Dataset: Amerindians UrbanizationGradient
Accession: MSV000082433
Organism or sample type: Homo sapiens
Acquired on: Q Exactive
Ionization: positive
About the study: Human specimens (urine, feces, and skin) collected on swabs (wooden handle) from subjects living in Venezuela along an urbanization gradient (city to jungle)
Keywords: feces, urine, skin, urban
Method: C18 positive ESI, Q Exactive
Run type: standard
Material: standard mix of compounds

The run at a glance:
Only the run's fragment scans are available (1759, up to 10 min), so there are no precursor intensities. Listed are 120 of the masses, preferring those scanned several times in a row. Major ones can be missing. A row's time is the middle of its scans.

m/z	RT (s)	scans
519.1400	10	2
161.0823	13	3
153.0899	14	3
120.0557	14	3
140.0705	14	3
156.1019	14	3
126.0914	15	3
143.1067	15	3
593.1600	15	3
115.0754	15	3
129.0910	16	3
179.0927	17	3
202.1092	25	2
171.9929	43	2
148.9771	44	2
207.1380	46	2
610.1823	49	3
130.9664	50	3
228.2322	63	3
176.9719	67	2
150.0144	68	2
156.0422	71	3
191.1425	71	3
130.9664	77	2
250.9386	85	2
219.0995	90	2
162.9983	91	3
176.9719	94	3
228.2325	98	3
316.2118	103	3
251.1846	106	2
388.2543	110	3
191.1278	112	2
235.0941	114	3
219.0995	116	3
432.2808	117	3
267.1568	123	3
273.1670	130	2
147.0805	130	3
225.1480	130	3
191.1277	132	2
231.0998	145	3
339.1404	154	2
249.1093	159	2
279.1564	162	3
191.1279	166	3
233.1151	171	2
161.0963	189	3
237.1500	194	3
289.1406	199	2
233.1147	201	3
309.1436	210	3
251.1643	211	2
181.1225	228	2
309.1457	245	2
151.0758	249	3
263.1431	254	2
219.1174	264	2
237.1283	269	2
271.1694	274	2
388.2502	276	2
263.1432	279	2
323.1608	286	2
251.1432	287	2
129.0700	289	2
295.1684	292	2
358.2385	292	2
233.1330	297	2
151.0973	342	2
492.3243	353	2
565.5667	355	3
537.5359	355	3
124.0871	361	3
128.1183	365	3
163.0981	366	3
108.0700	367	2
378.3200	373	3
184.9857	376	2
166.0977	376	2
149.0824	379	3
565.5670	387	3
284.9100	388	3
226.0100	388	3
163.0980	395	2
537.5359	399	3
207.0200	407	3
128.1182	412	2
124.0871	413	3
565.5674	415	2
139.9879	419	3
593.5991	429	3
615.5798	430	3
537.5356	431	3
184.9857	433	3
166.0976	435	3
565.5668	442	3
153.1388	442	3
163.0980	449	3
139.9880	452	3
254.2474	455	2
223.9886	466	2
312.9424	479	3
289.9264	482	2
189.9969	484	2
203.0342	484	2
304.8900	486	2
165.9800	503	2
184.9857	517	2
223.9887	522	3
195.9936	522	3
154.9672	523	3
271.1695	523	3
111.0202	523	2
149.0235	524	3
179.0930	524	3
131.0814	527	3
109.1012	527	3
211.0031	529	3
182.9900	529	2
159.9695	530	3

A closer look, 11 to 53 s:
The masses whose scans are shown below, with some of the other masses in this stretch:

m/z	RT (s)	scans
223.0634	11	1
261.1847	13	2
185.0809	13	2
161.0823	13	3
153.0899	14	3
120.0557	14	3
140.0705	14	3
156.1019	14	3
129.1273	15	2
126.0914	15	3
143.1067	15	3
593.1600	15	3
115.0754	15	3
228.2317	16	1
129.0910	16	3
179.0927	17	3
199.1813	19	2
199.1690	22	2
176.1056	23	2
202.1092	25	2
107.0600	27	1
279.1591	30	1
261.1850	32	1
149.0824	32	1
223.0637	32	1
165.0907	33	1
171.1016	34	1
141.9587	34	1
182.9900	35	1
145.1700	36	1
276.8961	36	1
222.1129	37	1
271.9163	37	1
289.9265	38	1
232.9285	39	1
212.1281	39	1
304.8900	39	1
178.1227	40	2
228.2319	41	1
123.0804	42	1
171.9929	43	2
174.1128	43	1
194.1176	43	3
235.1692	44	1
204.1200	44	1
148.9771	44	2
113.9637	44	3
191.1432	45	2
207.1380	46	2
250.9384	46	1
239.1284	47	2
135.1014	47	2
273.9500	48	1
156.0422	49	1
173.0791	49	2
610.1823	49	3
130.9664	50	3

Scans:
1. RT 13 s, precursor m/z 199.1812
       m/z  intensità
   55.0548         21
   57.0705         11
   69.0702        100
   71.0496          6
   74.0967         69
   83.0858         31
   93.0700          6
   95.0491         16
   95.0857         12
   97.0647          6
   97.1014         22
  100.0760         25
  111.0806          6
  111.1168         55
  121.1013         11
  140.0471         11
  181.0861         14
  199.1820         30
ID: Ion C11H23N2O+, likely [M+H]+ of C11H22N2O; structure open. Class: Organic carbonic acids and derivatives.
Ranked candidates for C11H22N2O [M+H]+: 3-cyclohexyl-1,1-diethylurea, CCN(CC)C(=O)NC1CCCCC1 0.32; not listed 0.68
Assigned peaks: 55.0548: C4H7+; 57.0705: C4H9+; 69.0702: C5H9+; 71.0496: C4H7O+; 74.0967: C4H12N+; 83.0858: C6H11+; 93.0700: C7H9+; 95.0491: C6H7O+; 95.0857: C7H11+; 97.0647: C6H9O+; 97.1014: C7H13+; 100.0760: C5H10NO+; 111.0806: C7H11O+; 111.1168: C8H15+; 121.1013: C9H13+; 199.1820: C11H23N2O+ precursor

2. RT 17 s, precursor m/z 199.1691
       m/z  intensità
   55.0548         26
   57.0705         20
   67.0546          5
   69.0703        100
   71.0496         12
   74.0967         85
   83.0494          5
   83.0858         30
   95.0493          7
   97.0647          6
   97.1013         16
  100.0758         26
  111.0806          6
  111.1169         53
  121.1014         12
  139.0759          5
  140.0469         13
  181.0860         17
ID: Ion C12H23O2+, likely [M+H]+ of C12H22O2; structure open.
Assigned peaks: 55.0548: C4H7+; 57.0705: C4H9+; 67.0546: C5H7+; 69.0703: C5H9+; 71.0496: C4H7O+; 83.0494: C5H7O+; 83.0858: C6H11+; 95.0493: C6H7O+; 97.0647: C6H9O+; 97.1013: C7H13+; 111.0806: C7H11O+; 111.1169: C8H15+; 121.1014: C9H13+

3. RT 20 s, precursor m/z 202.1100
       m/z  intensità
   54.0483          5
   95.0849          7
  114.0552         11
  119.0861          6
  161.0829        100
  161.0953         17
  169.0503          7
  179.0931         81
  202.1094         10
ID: Ion formula C10H12N5+; adduct and structure open.
Assigned peaks: 161.0829: C8H9N4+; 161.0953: C9H11N3+•; 202.1094: C10H12N5+ precursor

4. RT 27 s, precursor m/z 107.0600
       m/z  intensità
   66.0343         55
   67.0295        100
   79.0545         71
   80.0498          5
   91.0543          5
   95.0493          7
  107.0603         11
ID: Ion formula C6H7N2+; adduct and structure open.
Assigned peaks: 66.0343: C4H4N+; 67.0295: C3H3N2+; 80.0498: C5H6N+; 107.0603: C6H7N2+ precursor

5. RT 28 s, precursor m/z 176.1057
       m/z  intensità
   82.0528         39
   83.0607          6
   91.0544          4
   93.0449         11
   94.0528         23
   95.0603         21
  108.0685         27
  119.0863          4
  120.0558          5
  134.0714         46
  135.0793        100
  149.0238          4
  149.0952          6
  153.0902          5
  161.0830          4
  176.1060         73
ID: By mass alone: 134.0714 C7H8N3+.

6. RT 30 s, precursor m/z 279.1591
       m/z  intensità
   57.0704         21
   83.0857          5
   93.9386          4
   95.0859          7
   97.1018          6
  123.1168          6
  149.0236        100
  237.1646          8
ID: Ion C16H23O4+, likely [M+H]+ of C16H22O4; structure open. Class: Benzene and substituted derivatives.
Assigned peaks: 57.0704: C4H9+; 83.0857: C6H11+; 95.0859: C7H11+; 97.1018: C7H13+; 123.1168: C9H15+; 149.0236: C8H5O3+

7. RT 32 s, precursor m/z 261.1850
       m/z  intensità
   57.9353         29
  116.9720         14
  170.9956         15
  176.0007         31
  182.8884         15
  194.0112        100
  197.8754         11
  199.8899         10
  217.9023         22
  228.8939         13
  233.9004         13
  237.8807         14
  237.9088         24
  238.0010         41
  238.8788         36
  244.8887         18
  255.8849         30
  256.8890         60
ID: Ion formula C17H25O2+; adduct and structure open. This scan alone may not settle the call. Much of the strong signal is not assigned to this ion.

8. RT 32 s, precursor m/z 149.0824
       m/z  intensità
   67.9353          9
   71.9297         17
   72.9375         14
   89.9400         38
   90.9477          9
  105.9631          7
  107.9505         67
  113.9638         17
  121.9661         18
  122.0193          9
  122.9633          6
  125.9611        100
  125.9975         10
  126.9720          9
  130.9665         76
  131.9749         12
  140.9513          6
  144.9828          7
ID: Likely inorganic or metal-containing ion.

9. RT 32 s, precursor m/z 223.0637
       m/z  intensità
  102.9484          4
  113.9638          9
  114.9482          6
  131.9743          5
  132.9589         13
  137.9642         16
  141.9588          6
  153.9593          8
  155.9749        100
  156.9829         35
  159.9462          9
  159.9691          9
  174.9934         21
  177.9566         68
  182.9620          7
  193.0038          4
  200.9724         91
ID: Likely inorganic or metal-containing ion.

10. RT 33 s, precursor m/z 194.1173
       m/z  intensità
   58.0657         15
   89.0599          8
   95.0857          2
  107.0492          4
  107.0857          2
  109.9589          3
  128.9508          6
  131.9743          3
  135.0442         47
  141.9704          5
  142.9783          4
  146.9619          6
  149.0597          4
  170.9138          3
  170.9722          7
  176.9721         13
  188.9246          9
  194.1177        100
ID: Ion C11H16NO2+, likely [M+H]+ of C11H15NO2; structure open.
Ranked candidates for C11H15NO2 [M+H]+: Butyl 4-aminobenzoate, CCCCOC(=O)c1ccc(N)cc1 0.08; 1,3-Benzodioxolylbutanamine, CCC(N)Cc1ccc2c(c1)OCO2 0.03; not listed 0.89
Assigned peaks: 58.0657: C3H8N+; 107.0492: C7H7O+; 135.0442: C8H7O2+; 149.0597: C9H9O2+; 194.1177: C11H16NO2+ precursor

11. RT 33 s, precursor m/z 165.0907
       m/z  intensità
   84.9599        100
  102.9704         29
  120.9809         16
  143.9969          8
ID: Ion formula probably C10H13O2+. Another ion of the same compound would help confirm this. Much of the strong signal is not assigned to this ion.

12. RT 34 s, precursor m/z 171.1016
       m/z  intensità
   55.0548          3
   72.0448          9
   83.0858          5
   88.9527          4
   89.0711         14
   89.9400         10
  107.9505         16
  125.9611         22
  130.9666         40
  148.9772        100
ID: Ion formula C9H15O3+; adduct and structure open. This scan alone may not settle the call. Much of the strong signal is not assigned to this ion.

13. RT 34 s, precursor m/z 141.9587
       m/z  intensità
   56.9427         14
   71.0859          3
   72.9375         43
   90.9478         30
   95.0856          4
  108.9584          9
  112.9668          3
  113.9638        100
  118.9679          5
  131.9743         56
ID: Likely inorganic or metal-containing ion.

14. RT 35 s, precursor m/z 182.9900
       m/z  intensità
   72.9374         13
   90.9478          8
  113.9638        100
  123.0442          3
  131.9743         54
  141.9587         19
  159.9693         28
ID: Likely inorganic or metal-containing ion.

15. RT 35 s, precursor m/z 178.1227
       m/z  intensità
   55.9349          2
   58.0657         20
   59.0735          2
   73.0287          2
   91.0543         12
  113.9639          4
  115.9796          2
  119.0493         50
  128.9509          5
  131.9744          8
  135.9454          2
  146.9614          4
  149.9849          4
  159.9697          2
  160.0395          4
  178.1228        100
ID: Ion formula C11H16NO+; adduct and structure open.
Assigned peaks: 58.0657: C3H8N+; 91.0543: C7H7+; 119.0493: C8H7O+; 178.1228: C11H16NO+ precursor

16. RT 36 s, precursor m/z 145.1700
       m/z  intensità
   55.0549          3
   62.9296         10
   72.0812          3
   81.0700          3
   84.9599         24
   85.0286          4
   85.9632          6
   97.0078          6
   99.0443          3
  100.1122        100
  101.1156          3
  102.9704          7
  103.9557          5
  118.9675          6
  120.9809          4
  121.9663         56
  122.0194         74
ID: Ion C8H21N2+, likely [M+H]+ of C8H20N2; structure open. Much of the strong signal is not assigned to this ion.

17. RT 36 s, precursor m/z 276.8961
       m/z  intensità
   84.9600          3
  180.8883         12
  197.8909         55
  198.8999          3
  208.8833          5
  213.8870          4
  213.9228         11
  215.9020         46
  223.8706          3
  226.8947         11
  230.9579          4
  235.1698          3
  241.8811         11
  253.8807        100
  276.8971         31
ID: Likely inorganic or metal-containing ion.

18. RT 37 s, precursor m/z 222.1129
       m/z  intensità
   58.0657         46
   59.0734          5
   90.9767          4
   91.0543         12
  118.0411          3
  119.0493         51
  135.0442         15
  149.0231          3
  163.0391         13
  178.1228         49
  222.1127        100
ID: Ion formula C12H16NO3+; adduct and structure open.
Ranked candidates for C12H16NO3 [M]+: C[N+](C)(C)CC(=O)c1ccc(C(=O)O)cc1 (in silico) 0.09; C[N+](C)(C)C(C(=O)O)C(=O)c1ccccc1 (in silico) 0.07; not listed 0.84
Assigned peaks: 58.0657: C3H8N+; 91.0543: C7H7+; 119.0493: C8H7O+; 135.0442: C8H7O2+; 149.0231: C8H5O3+; 163.0391: C9H7O3+; 178.1228: C11H16NO+; 222.1127: C12H16NO3+ precursor

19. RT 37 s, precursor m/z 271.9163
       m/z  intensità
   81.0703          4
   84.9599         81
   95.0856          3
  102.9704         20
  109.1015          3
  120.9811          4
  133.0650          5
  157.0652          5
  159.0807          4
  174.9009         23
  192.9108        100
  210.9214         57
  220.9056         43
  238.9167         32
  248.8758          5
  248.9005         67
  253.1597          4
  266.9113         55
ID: Likely inorganic or metal-containing ion.

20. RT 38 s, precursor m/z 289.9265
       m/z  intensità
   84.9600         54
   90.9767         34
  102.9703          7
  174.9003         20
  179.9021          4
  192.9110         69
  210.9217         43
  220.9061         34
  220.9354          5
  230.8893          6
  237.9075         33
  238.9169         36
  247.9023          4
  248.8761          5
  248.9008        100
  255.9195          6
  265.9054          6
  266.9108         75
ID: Likely inorganic or metal-containing ion.

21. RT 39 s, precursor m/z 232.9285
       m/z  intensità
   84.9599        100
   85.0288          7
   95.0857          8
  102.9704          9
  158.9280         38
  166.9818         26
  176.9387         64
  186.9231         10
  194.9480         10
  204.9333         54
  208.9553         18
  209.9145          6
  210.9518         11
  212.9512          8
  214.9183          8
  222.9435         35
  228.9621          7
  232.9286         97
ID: Likely inorganic or metal-containing ion.

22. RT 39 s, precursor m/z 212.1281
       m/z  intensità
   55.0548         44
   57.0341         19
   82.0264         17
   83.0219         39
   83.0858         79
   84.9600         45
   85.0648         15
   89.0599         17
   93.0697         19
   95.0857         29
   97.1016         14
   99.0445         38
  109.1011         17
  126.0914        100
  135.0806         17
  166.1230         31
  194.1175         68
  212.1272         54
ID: Ion formula C11H18NO3+; adduct and structure open.
Assigned peaks: 55.0548: C4H7+; 57.0341: C3H5O+; 83.0858: C6H11+; 85.0648: C5H9O+; 93.0697: C7H9+; 95.0857: C7H11+; 97.1016: C7H13+; 99.0445: C5H7O2+; 109.1011: C8H13+; 126.0914: C7H12NO+; 135.0806: C9H11O+; 166.1230: C10H16NO+; 194.1175: C11H16NO2+; 212.1272: C11H18NO3+ precursor

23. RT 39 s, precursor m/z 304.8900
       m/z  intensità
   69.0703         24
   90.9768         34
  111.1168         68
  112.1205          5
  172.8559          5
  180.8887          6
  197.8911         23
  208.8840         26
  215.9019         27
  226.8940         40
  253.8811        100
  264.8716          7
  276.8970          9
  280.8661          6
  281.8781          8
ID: Likely inorganic or metal-containing ion.

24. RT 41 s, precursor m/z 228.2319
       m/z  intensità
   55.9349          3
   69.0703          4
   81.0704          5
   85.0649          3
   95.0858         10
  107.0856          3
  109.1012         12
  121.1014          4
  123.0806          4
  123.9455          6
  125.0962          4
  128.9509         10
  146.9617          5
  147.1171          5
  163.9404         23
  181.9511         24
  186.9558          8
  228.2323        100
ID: Ion formula C14H30NO+; adduct and structure open. This scan alone may not settle the call.

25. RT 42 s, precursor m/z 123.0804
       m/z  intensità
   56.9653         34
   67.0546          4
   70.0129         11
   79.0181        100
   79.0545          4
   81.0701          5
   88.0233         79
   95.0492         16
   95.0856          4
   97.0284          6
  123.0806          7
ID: Ion C8H11O+, likely [M+H]+ of C8H10O; structure open. Much of the strong signal is not assigned to this ion.

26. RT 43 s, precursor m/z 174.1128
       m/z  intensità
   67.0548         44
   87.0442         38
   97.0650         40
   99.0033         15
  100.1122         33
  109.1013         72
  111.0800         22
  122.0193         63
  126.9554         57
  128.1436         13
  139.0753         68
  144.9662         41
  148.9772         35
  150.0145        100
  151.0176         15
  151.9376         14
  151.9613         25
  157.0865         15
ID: Ion formula probably C8H16NO3+.

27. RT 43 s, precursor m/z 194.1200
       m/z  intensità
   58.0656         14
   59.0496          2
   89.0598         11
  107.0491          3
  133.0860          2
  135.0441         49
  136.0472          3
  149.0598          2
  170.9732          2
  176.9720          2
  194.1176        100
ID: Ion C11H16NO2+, likely [M+H]+ of C11H15NO2; structure open.
Ranked candidates for C11H15NO2 [M+H]+: Butyl 4-aminobenzoate, CCCCOC(=O)c1ccc(N)cc1 0.20; pentyl pyridine-4-carboxylate, CCCCCOC(=O)c1ccncc1 0.04; not listed 0.76
Assigned peaks: 58.0656: C3H8N+; 59.0496: C3H7O+; 107.0491: C7H7O+; 135.0441: C8H7O2+; 149.0598: C9H9O2+; 194.1176: C11H16NO2+ precursor

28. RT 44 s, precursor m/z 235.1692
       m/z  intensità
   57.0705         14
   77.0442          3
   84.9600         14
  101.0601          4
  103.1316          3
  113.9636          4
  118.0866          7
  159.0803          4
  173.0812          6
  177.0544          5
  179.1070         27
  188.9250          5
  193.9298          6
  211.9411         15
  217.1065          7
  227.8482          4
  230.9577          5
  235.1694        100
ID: Tentatively 3,5-Ditert-butyl-4-hydroxybenzaldehyde, CC(C)(C)c1cc(C=O)cc(C(C)(C)C)c1O (C15H22O2, [M+H]+).

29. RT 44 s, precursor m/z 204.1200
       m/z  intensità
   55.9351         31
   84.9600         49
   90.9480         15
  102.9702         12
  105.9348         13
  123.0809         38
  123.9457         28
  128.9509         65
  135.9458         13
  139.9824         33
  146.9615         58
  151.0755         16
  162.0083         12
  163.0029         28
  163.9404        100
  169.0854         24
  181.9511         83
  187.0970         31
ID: Ion formula probably C7H19NNaO4+. Another ion of the same compound would help confirm this. Much of the strong signal is not assigned to this ion.

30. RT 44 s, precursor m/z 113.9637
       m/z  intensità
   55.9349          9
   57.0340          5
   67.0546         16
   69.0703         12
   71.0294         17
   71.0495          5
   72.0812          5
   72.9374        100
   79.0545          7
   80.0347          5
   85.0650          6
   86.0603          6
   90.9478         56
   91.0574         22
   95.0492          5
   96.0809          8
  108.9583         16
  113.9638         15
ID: Probably not a sample metabolite as such: iron adduct ion, FeC2H4NO+.

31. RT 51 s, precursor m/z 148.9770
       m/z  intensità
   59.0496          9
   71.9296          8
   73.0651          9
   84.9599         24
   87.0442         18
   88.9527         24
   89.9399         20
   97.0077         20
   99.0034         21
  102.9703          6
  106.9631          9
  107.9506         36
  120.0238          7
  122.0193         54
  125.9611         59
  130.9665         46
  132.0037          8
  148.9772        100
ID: Probably not a sample metabolite as such: iron adduct ion, FeC2H7NO3+.

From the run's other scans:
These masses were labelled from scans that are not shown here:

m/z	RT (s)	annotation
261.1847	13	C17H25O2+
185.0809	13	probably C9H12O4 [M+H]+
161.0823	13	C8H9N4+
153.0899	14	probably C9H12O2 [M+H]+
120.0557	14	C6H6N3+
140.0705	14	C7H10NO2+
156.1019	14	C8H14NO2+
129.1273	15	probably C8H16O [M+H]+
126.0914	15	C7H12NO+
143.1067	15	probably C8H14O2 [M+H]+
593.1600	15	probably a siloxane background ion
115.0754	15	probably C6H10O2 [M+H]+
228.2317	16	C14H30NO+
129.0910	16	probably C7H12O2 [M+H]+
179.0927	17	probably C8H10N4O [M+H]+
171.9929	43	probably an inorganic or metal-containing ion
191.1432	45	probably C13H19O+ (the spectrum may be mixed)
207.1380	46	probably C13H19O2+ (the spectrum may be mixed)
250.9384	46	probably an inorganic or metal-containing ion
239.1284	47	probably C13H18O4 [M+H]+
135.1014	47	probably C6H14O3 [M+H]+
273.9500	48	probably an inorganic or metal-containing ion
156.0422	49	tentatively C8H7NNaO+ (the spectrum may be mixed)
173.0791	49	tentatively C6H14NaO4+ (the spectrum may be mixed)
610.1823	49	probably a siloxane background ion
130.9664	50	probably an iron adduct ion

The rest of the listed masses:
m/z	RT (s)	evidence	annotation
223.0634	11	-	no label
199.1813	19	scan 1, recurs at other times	probably C11H22N2O [M+H]+ (perhaps background, or a peak's tail)
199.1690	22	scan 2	probably C12H22O2 [M+H]+
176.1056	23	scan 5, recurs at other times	no label (perhaps background, or a peak's tail)
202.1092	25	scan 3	C10H12N5+
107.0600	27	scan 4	C6H7N2+
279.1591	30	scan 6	probably C16H22O4 [M+H]+
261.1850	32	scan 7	probably C17H25O2+ (the spectrum may be mixed)
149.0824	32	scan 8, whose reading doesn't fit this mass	no label
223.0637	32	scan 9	probably an inorganic or metal-containing ion
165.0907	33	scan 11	tentatively C10H13O2+ (the spectrum may be mixed)
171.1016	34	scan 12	probably C9H15O3+ (the spectrum may be mixed)
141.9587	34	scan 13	probably an inorganic or metal-containing ion
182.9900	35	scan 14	probably an inorganic or metal-containing ion
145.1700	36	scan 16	probably C8H20N2 [M+H]+ (the spectrum may be mixed)
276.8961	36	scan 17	probably an inorganic or metal-containing ion
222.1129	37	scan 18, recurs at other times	C12H16NO3+ (perhaps background, or a peak's tail)
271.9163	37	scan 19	probably an inorganic or metal-containing ion
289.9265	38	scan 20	probably an inorganic or metal-containing ion
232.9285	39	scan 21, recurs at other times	probably an inorganic or metal-containing ion (perhaps background, or a peak's tail)
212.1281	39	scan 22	C11H18NO3+
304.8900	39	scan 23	probably an inorganic or metal-containing ion
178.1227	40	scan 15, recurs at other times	C11H16NO+ (perhaps background, or a peak's tail)
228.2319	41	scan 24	probably C14H30NO+
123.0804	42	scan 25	probably C8H10O [M+H]+ (the spectrum may be mixed)
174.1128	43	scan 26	tentatively C8H16NO3+
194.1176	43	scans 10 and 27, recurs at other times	probably C11H15NO2 [M+H]+ (perhaps background, or a peak's tail)
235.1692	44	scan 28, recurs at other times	tentatively 3,5-Ditert-butyl-4-hydroxybenzaldehyde, C15H22O2 [M+H]+, usually a lab contaminant (perhaps background, or a peak's tail)
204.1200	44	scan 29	tentatively C7H19NNaO4+ (the spectrum may be mixed)
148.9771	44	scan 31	probably an iron adduct ion
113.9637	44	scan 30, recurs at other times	probably an iron adduct ion (perhaps background, or a peak's tail)